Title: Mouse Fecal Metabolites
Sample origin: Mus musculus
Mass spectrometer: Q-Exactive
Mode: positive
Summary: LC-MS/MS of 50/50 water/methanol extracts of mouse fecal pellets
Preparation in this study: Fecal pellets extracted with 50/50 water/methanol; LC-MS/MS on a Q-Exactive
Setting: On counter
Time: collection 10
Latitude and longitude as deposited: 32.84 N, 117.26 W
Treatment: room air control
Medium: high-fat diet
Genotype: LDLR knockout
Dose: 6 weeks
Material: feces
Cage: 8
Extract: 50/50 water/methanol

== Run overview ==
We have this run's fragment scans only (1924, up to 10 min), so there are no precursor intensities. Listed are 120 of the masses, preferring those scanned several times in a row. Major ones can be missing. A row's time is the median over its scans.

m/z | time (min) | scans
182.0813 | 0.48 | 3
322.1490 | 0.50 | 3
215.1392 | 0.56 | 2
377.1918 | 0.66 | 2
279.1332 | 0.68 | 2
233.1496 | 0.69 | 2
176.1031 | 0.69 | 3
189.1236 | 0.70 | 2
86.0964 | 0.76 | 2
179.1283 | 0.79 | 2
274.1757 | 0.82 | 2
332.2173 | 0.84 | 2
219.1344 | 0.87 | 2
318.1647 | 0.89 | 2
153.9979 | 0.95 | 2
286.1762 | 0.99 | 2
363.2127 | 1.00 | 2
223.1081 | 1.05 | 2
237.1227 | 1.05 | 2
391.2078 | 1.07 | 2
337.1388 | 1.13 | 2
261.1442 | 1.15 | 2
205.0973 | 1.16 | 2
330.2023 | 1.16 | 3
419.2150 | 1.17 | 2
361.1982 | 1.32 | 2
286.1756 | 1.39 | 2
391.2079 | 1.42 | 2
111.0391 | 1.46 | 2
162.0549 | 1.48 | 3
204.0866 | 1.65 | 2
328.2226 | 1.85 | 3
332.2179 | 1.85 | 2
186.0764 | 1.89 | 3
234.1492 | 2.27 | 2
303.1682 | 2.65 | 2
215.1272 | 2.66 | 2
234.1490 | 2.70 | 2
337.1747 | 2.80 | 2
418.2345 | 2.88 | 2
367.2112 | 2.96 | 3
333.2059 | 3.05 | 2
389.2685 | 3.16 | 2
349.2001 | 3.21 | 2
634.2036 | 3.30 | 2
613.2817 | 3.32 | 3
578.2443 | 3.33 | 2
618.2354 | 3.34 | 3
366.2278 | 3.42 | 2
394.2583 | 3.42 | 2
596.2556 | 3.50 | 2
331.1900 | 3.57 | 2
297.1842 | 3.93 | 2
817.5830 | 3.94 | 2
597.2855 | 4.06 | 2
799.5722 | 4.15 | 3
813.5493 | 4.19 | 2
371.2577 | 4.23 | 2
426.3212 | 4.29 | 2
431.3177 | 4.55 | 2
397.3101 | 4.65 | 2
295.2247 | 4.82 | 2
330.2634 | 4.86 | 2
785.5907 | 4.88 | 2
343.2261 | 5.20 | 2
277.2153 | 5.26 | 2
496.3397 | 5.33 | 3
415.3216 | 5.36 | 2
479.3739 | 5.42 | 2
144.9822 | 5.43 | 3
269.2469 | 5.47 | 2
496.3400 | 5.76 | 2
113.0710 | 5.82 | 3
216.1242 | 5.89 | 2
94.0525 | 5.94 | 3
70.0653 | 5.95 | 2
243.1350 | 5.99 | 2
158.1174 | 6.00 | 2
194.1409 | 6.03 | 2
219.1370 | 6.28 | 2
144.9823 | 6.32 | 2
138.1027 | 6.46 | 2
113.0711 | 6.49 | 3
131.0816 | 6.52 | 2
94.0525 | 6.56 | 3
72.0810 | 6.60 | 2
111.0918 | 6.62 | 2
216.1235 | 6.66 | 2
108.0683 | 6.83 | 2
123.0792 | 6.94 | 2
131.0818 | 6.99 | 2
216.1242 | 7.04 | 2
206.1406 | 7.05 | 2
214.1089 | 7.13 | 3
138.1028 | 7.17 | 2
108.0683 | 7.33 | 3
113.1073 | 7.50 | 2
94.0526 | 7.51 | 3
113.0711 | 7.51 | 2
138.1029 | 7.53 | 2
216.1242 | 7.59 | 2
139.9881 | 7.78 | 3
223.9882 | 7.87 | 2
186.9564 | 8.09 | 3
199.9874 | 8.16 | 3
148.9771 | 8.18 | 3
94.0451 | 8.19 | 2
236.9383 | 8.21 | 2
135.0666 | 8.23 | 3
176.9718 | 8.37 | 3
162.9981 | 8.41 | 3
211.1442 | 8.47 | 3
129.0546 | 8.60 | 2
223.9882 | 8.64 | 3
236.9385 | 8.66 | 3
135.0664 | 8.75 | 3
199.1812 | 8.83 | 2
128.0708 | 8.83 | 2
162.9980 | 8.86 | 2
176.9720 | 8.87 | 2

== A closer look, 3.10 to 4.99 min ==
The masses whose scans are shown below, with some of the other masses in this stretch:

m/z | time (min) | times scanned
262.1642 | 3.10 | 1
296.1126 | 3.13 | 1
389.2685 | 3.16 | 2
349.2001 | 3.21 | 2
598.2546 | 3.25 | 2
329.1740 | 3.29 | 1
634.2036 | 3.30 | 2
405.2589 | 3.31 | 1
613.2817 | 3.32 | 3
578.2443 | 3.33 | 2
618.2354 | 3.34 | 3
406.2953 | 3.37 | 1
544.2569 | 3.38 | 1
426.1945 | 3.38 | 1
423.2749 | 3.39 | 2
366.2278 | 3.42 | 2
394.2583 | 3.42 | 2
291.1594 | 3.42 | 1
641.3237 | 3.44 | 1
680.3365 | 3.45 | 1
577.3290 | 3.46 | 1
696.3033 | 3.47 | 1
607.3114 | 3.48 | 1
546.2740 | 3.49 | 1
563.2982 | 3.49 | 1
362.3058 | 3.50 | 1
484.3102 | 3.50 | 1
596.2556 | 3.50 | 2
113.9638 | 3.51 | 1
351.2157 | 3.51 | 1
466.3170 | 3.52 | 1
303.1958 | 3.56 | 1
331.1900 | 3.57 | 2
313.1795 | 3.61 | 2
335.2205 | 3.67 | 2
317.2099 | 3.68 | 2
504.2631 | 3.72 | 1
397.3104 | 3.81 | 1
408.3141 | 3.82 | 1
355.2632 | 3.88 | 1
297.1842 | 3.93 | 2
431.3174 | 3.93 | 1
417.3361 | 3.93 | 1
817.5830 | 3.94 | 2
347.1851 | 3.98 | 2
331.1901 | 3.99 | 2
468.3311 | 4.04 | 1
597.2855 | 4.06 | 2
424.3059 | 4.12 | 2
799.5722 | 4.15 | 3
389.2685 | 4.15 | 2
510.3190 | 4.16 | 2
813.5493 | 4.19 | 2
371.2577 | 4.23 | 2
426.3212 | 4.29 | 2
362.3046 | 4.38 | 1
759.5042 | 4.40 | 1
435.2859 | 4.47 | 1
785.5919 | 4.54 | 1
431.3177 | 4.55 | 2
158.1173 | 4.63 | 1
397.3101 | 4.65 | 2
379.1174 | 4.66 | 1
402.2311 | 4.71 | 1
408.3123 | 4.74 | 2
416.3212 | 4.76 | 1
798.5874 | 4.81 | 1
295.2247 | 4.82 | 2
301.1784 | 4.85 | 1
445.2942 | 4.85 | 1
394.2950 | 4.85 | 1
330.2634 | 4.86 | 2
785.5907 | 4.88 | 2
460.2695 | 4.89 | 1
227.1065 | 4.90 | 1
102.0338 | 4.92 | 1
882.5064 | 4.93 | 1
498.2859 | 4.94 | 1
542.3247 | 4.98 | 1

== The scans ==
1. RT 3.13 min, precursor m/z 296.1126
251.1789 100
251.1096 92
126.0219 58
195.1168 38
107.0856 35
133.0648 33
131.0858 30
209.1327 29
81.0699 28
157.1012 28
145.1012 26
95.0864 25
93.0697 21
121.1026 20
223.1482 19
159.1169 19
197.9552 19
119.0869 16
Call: Small ions: 157.1012 C12H13+, 145.1012 C11H13+, 131.0858 C10H11+, 107.0856 C8H11+, 95.0864 C7H11+, 93.0697 C7H9+, 81.0699 C6H9+.

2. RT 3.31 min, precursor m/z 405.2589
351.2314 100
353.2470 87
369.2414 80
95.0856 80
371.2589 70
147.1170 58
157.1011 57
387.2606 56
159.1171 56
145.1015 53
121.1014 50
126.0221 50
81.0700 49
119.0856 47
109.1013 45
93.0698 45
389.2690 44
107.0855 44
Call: Small ions: 159.1171 C12H15+, 157.1011 C12H13+, 147.1170 C11H15+, 145.1015 C11H13+, 121.1014 C9H13+, 119.0856 C9H11+, 109.1013 C8H13+, 107.0855 C8H11+, 95.0856 C7H11+, 93.0698 C7H9+, 81.0700 C6H9+.

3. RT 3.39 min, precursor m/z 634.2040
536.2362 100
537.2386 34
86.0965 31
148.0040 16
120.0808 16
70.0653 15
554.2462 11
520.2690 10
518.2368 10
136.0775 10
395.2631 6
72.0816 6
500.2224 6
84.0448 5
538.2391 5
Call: Neutral losses: SO3 to 554.2462. Small ions: 120.0808 C8H10N+, 86.0965 C5H12N+, 84.0448 C4H6NO+, 72.0816 C4H10N+, 70.0653 C4H8N+. Possible markers: 120.0808 (phenylalanine immonium), 86.0965 (leucine or isoleucine immonium), 70.0653 (proline immonium).

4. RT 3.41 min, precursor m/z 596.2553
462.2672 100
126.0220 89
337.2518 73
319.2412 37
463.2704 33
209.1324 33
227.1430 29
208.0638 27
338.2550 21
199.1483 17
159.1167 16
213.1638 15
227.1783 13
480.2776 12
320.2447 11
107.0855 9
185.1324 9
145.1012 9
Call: Tentatively 3-Sulfocholyltaurine, CC(CCC(=O)NCCS(=O)(=O)O)C1CCC2C3C(O)CC4CC(OS(=O)(=O)O)CCC4(C)C3CC(O)C12C or a related isomer (C26H45NO10S2, [M+H]+). Class: Steroids and steroid derivatives.
Structure candidates for C26H45NO10S2 [M+H]+, most likely first: 3-Sulfocholyltaurine, CC(CCC(=O)NCCS(=O)(=O)O)C1CCC2C3C(O)CC4CC(OS(=O)(=O)O)CCC4(C)C3CC(O)C12C: 40%; CC(CCC(=O)NCCS(=O)(=O)O)C1CCC2C3C(OS(=O)(=O)O)CC4CC(O)CCC4(C)C3CC(O)C12C: 13%; CC(CCC(=O)NCCS(=O)(=O)O)C1CCC2C3C(OS(=O)(=O)O)C(O)C4CC(O)CCC4(C)C3CCC12C: 6%; other: 41%
Assigned peaks: 107.0855: C8H11+; 126.0220: C2H8NO3S+; 145.1012: C11H13+; 159.1167: C12H15+; 185.1324: C14H17+; 199.1483: C15H19+; 208.0638: C7H14NO4S+; 209.1324: C16H17+; 213.1638: C16H21+; 227.1430: C16H19O+; 227.1783: C17H23+; 319.2412: C24H31+; 337.2518: C24H33O+

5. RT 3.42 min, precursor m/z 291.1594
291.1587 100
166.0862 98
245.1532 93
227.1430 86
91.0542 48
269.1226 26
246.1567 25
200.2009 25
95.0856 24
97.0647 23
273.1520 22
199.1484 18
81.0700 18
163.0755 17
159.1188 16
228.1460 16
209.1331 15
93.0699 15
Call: Ion C17H23O4+, likely [M+H]+ of C17H22O4; structure open.
Assigned peaks: 81.0700: C6H9+; 91.0542: C7H7+; 93.0699: C7H9+; 95.0856: C7H11+; 97.0647: C6H9O+; 163.0755: C10H11O2+; 199.1484: C15H19+ (C2H4O4 lost); 209.1331: C16H17+; 227.1430: C16H19O+ (CH2O2 + H2O lost); 245.1532: C16H21O2+ (CH2O2 lost); 291.1587: precursor

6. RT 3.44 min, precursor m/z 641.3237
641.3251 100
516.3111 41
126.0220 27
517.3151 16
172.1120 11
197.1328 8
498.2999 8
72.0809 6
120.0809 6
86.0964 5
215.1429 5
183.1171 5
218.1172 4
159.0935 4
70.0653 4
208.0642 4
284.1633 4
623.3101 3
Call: Small ions: 172.1120 C12H14N+, 120.0809 C8H10N+, 86.0964 C5H12N+, 72.0809 C4H10N+, 70.0653 C4H8N+. Ranked ion formulas (unconfirmed): C38H45N2O7+, score 0.09; C28H54N2O10PS+, score 0.08.

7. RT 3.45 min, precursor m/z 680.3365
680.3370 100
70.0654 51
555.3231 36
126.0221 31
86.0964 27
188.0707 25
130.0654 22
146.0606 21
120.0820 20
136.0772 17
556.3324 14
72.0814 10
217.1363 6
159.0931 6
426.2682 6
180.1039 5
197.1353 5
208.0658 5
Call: Small ions: 130.0654 C9H8N+, 120.0820 C8H10N+, 86.0964 C5H12N+, 72.0814 C4H10N+, 70.0654 C4H8N+. Possible markers: 130.0654 (indole methylene), 120.0820 (phenylalanine immonium), 86.0964 (leucine or isoleucine immonium).

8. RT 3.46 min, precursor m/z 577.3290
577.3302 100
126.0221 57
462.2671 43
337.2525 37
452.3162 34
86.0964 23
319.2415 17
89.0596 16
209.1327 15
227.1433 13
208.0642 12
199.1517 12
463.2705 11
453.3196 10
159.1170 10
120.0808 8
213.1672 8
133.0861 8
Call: Tentative composition C31H49N2O6S+. Class: Steroids and steroid derivatives.
Assigned peaks: 86.0964: C5H12N+; 120.0808: C8H10N+; 126.0221: C2H8NO3S+; 159.1170: C12H15+; 199.1517: C12H23S+; 208.0642: C7H14NO4S+; 213.1672: C13H25S+; 227.1433: C16H19O+; 577.3302: precursor

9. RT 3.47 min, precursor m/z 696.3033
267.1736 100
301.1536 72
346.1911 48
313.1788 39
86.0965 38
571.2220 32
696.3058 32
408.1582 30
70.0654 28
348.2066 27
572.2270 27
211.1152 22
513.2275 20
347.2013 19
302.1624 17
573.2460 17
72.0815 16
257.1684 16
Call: Ion C35H46N5O8S+, likely [M+H]+ of C35H45N5O8S; structure open. Class: Tetrapyrroles and derivatives.
Assigned peaks: 70.0654: C4H8N+; 72.0815: C4H10N+; 86.0965: C5H12N+; 211.1152: C12H19OS+; 257.1684: C13H25N2OS+; 696.3058: precursor

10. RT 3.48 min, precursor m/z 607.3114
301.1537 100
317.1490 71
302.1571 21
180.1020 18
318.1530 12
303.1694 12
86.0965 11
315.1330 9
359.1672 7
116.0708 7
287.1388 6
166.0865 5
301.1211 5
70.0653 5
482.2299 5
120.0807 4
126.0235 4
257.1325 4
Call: Ion C33H43N4O7+, likely [M+H]+ of C33H42N4O7; structure open. Class: Tetrapyrroles and derivatives.
Assigned peaks: 70.0653: C4H8N+; 86.0965: C5H12N+; 116.0708: C5H10NO2+; 120.0807: C8H10N+; 166.0865: C9H12NO2+; 180.1020: C10H14NO2+; 287.1388: C16H19N2O3+; 301.1211: C21H17O2+; 301.1537: C17H21N2O3+; 303.1694: C17H23N2O3+; 315.1330: C17H19N2O4+; 317.1490: C17H21N2O4+

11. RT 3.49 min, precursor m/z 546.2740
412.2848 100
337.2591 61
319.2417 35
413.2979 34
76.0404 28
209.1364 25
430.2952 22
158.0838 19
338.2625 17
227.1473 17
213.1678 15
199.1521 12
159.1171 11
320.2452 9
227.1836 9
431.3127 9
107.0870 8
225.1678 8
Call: Ion C26H44NO9S+, likely [M+H]+ of C26H43NO9S; structure open. Class: Steroids and steroid derivatives. This scan alone may not settle the call.
Structure candidates for C26H43NO9S [M+H]+, most likely first: CC(CCC(=O)NCC(=O)O)C1CCC2C3C(O)CC4CC(OS(=O)(=O)O)CCC4(C)C3CC(O)C12C: 13%; CC(CCC(=O)NCC(=O)O)C1CCC2C3C(OS(=O)(=O)O)CC4CC(O)CCC4(C)C3CC(O)C12C: 6%; other: 81%
Assigned peaks: 76.0404: C2H6NO2+; 159.1171: C12H15+; 199.1521: C12H23S+; 209.1364: C13H21S+; 213.1678: C13H25S+; 225.1678: C14H25S+; 227.1473: C13H23OS+; 227.1836: C14H27S+; 319.2417: C24H31+; 337.2591: C17H37O6+; 412.2848: C23H42NO3S+

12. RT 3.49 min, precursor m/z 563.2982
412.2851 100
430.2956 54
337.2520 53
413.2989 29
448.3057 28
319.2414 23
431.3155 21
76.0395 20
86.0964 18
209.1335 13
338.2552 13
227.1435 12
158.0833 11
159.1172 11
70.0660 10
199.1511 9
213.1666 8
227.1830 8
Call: Appears at about the same time as scan 11, and together they fit one molecule, C26H43NO9S, as [M+H]+ there and [M+NH4]+ here. Tentatively CC(CCC(=O)NCC(=O)O)C1CCC2C3C(O)CC4CC(OS(=O)(=O)O)CCC4(C)C3CC(O)C12C or a related isomer (C26H43NO9S, [M+NH4]+). Class: Steroids and steroid derivatives.
Structure candidates for C26H43NO9S [M+NH4]+, most likely first: CC(CCC(=O)NCC(=O)O)C1CCC2C3C(O)CC4CC(OS(=O)(=O)O)CCC4(C)C3CC(O)C12C: 27%; CC(CCC(=O)NCC(=O)O)C1CCC2C3C(OS(=O)(=O)O)CC4CC(O)CCC4(C)C3CC(O)C12C: 8%; other: 65%
Assigned peaks: 70.0660: C4H8N+; 76.0395: C2H6NO2+; 86.0964: C5H12N+; 158.0833: C10H10N2+•; 159.1172: C12H15+; 199.1511: C12H23S+; 213.1666: C13H25S+; 227.1435: C16H19O+; 227.1830: C14H27S+; 412.2851: C23H42NO3S+; 413.2989: C22H41N2O5+; 430.2956: C23H44NO4S+; 448.3057: C23H46NO5S+

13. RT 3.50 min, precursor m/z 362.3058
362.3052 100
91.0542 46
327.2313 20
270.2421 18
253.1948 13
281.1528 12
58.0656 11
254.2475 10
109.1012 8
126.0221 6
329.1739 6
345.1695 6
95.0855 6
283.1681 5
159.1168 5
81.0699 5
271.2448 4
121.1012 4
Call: Tentatively C[N+](C)(CCCCCCCCCCCCCC(=O)O)Cc1ccccc1 or a related isomer (C23H40NO2, [M]+).
Structure candidates for C23H40NO2 [M]+, most likely first: C[N+](C)(CCCCCCCCCCCCCC(=O)O)Cc1ccccc1: 41%; other: 59%
Assigned peaks: 58.0656: C3H8N+; 81.0699: C6H9+; 91.0542: C7H7+; 95.0855: C7H11+; 109.1012: C8H13+; 121.1012: C9H13+; 159.1168: C12H15+; 254.2475: C16H32NO+; 270.2421: C16H32NO2+ (C7H8 lost); 362.3052: precursor

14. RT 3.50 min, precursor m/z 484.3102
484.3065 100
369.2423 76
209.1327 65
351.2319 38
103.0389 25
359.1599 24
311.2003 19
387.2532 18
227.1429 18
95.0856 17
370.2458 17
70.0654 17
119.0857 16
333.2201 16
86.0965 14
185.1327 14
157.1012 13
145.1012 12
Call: Small ions: 157.1012 C12H13+, 145.1012 C11H13+, 119.0857 C9H11+, 103.0389 C4H7O3+, 95.0856 C7H11+, 86.0965 C5H12N+, 70.0654 C4H8N+. Possible markers: 86.0965 (leucine or isoleucine immonium), 70.0654 (proline immonium).

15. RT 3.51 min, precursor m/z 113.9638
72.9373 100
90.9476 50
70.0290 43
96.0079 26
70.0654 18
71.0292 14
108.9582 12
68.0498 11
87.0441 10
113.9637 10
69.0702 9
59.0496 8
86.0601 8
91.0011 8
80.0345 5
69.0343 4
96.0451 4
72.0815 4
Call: Reads as iron adduct ion (FeC2H4NO+).

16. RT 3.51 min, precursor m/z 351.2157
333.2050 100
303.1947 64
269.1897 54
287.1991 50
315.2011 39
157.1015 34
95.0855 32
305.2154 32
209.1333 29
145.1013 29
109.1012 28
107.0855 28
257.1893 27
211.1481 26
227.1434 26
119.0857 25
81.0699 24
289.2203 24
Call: Neutral losses: H2O to 333.2050, CH2O2 + H2O to 287.1991. Small ions: 157.1015 C12H13+, 145.1013 C11H13+, 119.0857 C9H11+, 109.1012 C8H13+, 107.0855 C8H11+, 95.0855 C7H11+, 81.0699 C6H9+. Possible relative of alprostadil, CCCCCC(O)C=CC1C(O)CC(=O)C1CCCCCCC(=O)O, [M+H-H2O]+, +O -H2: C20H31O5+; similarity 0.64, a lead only.

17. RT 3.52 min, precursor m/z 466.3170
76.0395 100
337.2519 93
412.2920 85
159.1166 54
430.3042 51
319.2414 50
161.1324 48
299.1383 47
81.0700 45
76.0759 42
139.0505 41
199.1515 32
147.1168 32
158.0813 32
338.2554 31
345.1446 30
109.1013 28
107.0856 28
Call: Likely glycohyocholic acid, CC(CCC(=O)NCC(=O)O)C1CCC2C3C(O)C(O)C4CC(O)CCC4(C)C3CCC12C or a close isomer (C26H43NO6, [M+H]+). Class: Steroids and steroid derivatives.
Assigned peaks: 76.0395: C2H6NO2+; 76.0759: C3H10NO+; 81.0700: C6H9+; 107.0856: C8H11+; 109.1013: C8H13+; 147.1168: C11H15+; 158.0813: C7H12NO3+; 159.1166: C12H15+; 161.1324: C12H17+; 299.1383: C14H21NO6+•; 319.2414: C24H31+; 337.2519: C24H33O+

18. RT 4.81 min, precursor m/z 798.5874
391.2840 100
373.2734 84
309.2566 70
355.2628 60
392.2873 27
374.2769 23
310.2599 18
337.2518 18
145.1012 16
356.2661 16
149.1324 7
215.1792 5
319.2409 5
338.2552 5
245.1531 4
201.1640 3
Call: Tentative composition C48H80NO8+. Another ion of the same compound would help confirm this.
Assigned peaks: 145.1012: C11H13+; 149.1324: C11H17+; 215.1792: C16H23+; 309.2566: C23H33+; 319.2409: C24H31+; 337.2518: C24H33O+; 355.2628: C24H35O2+; 373.2734: C24H37O3+; 391.2840: C24H39O4+

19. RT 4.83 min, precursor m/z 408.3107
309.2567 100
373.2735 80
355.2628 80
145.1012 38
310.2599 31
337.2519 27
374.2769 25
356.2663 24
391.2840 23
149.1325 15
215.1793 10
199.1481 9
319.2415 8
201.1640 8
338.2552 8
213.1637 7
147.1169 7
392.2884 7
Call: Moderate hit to 12-Ketolithocholic acid, CC(CCC(=O)O)C1CCC2C3CCC4CC(O)CCC4(C)C3CC(=O)C12C; C24H38O4 as [M+NH4]+. The formula is firmer than the structure. (Steroids and steroid derivatives).
Assigned peaks: 145.1012: C11H13+; 147.1169: C11H15+; 149.1325: C11H17+; 199.1481: C15H19+; 201.1640: C15H21+; 213.1637: C16H21+; 215.1793: C16H23+; 309.2567: C23H33+; 337.2519: C24H33O+; 355.2628: C24H35O2+ (2 H2O + NH3 lost); 373.2735: C24H37O3+ (H2O + NH3 lost); 391.2840: C24H39O4+ (NH3 lost)

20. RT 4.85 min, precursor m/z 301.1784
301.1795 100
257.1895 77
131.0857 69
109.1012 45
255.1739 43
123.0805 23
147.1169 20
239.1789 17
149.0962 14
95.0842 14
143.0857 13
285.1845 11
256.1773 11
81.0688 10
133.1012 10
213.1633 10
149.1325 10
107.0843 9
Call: Neutral losses: CO2 to 257.1895, CH2O2 to 255.1739. Ranked ion formulas (unconfirmed): C19H25O3+, score 0.78. If C19H25O3+: assigned product ions: 257.1895 C18H25O+, 255.1739 C18H23O+, 239.1789 C18H23+, 213.1633 C16H21+, 149.1325 C11H17+, 149.0962 C10H13O+, 147.1169 C11H15+, 143.0857 C11H11+, 133.1012 C10H13+, 131.0857 C10H11+, 123.0805 C8H11O+, 109.1012 C8H13+, 107.0843 C8H11+, 81.0688 C6H9+. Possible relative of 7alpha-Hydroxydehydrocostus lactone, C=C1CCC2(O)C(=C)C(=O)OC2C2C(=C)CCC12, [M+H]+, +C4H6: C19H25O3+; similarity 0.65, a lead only.

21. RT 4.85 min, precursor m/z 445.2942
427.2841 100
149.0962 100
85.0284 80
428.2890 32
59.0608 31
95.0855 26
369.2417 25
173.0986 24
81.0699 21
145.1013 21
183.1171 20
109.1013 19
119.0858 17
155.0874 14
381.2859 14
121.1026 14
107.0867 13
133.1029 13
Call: Tentative composition C27H41O5+.
Assigned peaks: 81.0699: C6H9+; 85.0284: C4H5O2+; 95.0855: C7H11+; 107.0867: C8H11+; 109.1013: C8H13+; 119.0858: C9H11+; 145.1013: C11H13+; 149.0962: C10H13O+; 183.1171: C14H15+; 369.2417: C24H33O3+ (C3H8O2 lost); 427.2841: C27H39O4+ (H2O lost)

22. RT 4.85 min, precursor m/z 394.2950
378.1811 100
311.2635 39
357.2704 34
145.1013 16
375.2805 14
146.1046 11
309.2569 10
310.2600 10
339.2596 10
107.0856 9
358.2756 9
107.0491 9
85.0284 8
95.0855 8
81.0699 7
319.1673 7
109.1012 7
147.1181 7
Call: The ion is C23H40NO4+. This scan alone may not settle the call. Some main peaks are unassigned, so the spectrum may be mixed.

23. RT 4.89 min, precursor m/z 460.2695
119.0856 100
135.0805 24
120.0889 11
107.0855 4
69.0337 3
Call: Small ions: 119.0856 C9H11+. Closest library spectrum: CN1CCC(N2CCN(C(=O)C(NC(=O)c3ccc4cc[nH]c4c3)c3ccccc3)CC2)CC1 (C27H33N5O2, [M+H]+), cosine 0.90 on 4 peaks; too weak to name it.

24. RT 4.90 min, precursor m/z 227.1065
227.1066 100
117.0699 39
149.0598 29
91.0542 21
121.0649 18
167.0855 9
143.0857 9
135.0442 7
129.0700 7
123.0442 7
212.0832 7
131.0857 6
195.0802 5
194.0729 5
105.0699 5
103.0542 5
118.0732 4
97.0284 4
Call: [M+H]+ of C15H14O2; best candidate, uncertain: Pinosylvin methyl ether, COc1cc(O)cc(C=Cc2ccccc2)c1. Class: Stilbenes.
Structure candidates for C15H14O2 [M+H]+, most likely first: Pinosylvin methyl ether, COc1cc(O)cc(C=Cc2ccccc2)c1: 65%; C=C1C(OC)=CC(=O)C1C=Cc1ccccc1: 4%; 5-methoxy-2-[(E)-2-phenylethenyl]phenol, COc1ccc(C=Cc2ccccc2)c(O)c1: 3%; other: 28%
Assigned peaks: 91.0542: C7H7+; 97.0284: C5H5O2+; 103.0542: C8H7+; 105.0699: C8H9+; 117.0699: C9H9+; 121.0649: C8H9O+; 123.0442: C7H7O2+; 129.0700: C10H9+ (C5H6O2 lost); 131.0857: C10H11+ (C5H4O2 lost); 135.0442: C8H7O2+ (C7H8 lost); 143.0857: C11H11+ (C4H4O2 lost); 149.0598: C9H9O2+ (C6H6 lost); 167.0855: C13H11+ (C2H4O2 lost); 194.0729: C14H10O+•; 195.0802: C14H11O+ (CH4O lost); 212.0832: C14H12O2+•; 227.1066: precursor

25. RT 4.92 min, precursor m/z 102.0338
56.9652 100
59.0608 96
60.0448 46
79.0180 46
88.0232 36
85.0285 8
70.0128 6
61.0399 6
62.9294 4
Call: Unassigned.

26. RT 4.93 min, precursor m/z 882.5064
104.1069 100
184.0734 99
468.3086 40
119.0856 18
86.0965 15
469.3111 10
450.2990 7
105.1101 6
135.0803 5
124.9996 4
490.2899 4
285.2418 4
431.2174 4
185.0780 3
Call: Small ions: 119.0856 C9H11+, 104.1069 C5H14NO+, 86.0965 C5H12N+. Possible markers: 104.1069 (choline).

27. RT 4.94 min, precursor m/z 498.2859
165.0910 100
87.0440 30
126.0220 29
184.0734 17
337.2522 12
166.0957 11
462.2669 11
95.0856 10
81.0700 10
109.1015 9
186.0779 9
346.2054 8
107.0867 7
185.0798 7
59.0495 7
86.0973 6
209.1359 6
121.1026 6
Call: Ion C26H44NO6S+, likely [M+H]+ of C26H43NO6S; structure open. Class: Prenol lipids.
Structure candidates for C26H43NO6S [M+H]+, most likely first: Cc1c(C)c2c(c(C)c1O)CCC(C)(CCCC(C)CCCC(C)C(=O)NCCS(=O)(=O)O)O2 (in silico): 15%; other: 85%
Assigned peaks: 59.0495: C3H7O+; 81.0700: C6H9+; 86.0973: C5H12N+; 87.0440: C4H7O2+; 95.0856: C7H11+; 107.0867: C8H11+; 109.1015: C8H13+; 126.0220: C2H8NO3S+; 165.0910: C10H13O2+; 209.1359: C13H21S+; 337.2522: C24H33O+; 346.2054: C17H32NO4S+; 462.2669: C26H40NO4S+ (2 H2O lost)

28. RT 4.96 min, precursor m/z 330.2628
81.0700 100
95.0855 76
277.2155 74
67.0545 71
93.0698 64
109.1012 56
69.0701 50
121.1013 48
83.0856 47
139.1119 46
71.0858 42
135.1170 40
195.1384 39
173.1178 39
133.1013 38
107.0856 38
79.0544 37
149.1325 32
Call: The ion is C18H36NO4+. This scan alone may not settle the call.
Assigned peaks: 67.0545: C5H7+; 69.0701: C5H9+; 71.0858: C5H11+; 79.0544: C6H7+; 81.0700: C6H9+; 83.0856: C6H11+; 93.0698: C7H9+; 95.0855: C7H11+; 107.0856: C8H11+; 109.1012: C8H13+; 121.1013: C9H13+; 133.1013: C10H13+; 135.1170: C10H15+; 139.1119: C9H15O+; 149.1325: C11H17+; 173.1178: C9H17O3+; 277.2155: C18H29O2+ (2 H2O + NH3 lost)

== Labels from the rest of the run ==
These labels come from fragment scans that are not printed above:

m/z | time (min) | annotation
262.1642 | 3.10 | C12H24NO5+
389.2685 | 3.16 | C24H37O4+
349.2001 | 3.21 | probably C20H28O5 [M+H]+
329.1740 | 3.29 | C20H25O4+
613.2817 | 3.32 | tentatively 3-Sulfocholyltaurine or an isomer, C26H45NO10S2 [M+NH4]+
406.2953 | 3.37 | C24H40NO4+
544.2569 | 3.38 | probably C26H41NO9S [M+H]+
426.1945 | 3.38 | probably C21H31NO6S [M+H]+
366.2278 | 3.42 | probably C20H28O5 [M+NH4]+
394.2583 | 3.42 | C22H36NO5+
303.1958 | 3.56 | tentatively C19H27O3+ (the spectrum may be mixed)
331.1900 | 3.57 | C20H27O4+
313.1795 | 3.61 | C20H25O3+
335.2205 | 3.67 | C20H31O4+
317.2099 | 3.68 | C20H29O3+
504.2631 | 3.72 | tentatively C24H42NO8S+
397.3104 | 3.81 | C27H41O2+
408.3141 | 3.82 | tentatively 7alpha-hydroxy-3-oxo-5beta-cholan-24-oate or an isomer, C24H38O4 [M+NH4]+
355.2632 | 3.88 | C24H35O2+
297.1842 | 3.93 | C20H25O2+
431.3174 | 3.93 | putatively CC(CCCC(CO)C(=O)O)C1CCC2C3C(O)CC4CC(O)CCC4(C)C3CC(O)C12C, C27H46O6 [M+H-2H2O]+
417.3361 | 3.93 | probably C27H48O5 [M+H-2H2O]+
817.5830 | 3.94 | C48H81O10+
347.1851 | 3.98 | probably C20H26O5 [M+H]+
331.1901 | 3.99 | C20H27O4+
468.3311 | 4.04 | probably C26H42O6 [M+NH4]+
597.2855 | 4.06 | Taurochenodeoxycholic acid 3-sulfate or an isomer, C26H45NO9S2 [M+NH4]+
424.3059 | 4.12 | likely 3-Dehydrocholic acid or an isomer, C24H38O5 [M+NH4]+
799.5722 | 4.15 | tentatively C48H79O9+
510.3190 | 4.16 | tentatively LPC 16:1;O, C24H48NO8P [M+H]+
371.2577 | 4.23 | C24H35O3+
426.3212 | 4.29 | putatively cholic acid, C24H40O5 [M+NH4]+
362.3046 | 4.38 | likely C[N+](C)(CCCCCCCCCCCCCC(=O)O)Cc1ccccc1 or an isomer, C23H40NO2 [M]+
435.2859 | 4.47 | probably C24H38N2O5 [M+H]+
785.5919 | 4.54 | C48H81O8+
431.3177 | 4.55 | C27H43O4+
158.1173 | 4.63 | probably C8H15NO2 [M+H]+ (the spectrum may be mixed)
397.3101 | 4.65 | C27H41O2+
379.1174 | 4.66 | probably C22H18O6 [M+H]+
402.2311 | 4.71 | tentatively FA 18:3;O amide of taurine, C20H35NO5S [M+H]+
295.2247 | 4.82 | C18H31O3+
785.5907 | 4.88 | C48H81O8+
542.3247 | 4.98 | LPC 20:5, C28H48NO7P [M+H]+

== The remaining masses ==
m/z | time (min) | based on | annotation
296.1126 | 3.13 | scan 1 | unlabelled
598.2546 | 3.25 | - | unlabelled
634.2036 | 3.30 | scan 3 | unlabelled
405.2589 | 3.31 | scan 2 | unlabelled
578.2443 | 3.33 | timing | probably [M+H-H2O]+ of the molecule that gives 613.2817 (tentatively 3-Sulfocholyltaurine or an isomer)
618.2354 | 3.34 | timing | probably [M+Na]+ of the molecule that gives 613.2817 (tentatively 3-Sulfocholyltaurine or an isomer)
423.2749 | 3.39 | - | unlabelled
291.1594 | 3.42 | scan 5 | probably C17H22O4 [M+H]+
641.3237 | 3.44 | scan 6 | unlabelled
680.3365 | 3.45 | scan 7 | unlabelled
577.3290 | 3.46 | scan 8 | tentatively C31H49N2O6S+
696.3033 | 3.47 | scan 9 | probably C35H45N5O8S [M+H]+
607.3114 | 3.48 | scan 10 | probably C33H42N4O7 [M+H]+
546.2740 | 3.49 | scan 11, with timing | probably [M+H]+ of the molecule that gives 563.2982 (C26H43NO9S)
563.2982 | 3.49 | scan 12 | tentatively CC(CCC(=O)NCC(=O)O)C1CCC2C3C(O)CC4CC(OS(=O)(=O)O)CCC4(C)C3CC(O)C12C or an isomer, C26H43NO9S [M+NH4]+
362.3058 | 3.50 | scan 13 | tentatively C[N+](C)(CCCCCCCCCCCCCC(=O)O)Cc1ccccc1 or an isomer, C23H40NO2 [M]+
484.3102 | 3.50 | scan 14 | unlabelled
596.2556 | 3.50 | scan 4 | tentatively 3-Sulfocholyltaurine or an isomer, C26H45NO10S2 [M+H]+
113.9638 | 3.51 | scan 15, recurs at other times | probably an iron adduct ion (perhaps background, or a peak's tail)
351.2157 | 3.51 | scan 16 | unlabelled
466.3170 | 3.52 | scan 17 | likely glycohyocholic acid or an isomer, C26H43NO6 [M+H]+
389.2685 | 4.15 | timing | probably [M+H-H2O]+ of the molecule that gives 424.3059 (likely 3-Dehydrocholic acid or an isomer)
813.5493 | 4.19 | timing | probably [2M+H]+ of the molecule that gives 424.3059 (likely 3-Dehydrocholic acid or an isomer)
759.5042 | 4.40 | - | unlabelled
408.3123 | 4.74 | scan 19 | tentatively 12-Ketolithocholic acid or an isomer, C24H38O4 [M+NH4]+
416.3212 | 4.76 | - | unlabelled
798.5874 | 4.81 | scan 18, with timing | probably [2M+NH4]+ of the molecule that gives 408.3123 (tentatively 12-Ketolithocholic acid or an isomer)
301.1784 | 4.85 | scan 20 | unlabelled
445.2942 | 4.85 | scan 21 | tentatively C27H41O5+
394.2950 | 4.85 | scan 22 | probably C23H40NO4+ (the spectrum may be mixed)
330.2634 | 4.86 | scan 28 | probably C18H36NO4+
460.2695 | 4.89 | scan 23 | unlabelled
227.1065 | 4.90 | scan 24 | tentatively Pinosylvin methyl ether, C15H14O2 [M+H]+
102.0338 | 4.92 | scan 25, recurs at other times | unlabelled (perhaps background, or a peak's tail)
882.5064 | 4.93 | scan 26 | unlabelled
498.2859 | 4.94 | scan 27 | probably C26H43NO6S [M+H]+

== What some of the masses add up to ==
- At 3.32 min, 3 masses probably come from one molecule, tentatively 3-Sulfocholyltaurine or an isomer (C26H45NO10S2): 613.2817 [M+NH4]+, 618.2354 [M+Na]+ and 578.2443 [M+H-H2O]+.
- At 3.49 min, 2 masses probably come from one molecule, tentatively CC(CCC(=O)NCC(=O)O)C1CCC2C3C(O)CC4CC(OS(=O)(=O)O)CCC4(C)C3CC(O)C12C or an isomer (C26H43NO9S): 563.2982 [M+NH4]+ and 546.2740 [M+H]+.
- At 4.12 min, 3 masses probably come from one molecule, likely 3-Dehydrocholic acid or an isomer (C24H38O5): 424.3059 [M+NH4]+, 389.2685 [M+H-H2O]+ and 813.5493 [2M+H]+.
- At 4.74 min, 2 masses probably come from one molecule, tentatively 12-Ketolithocholic acid or an isomer (C24H38O4): 408.3123 [M+NH4]+ and 798.5874 [2M+NH4]+.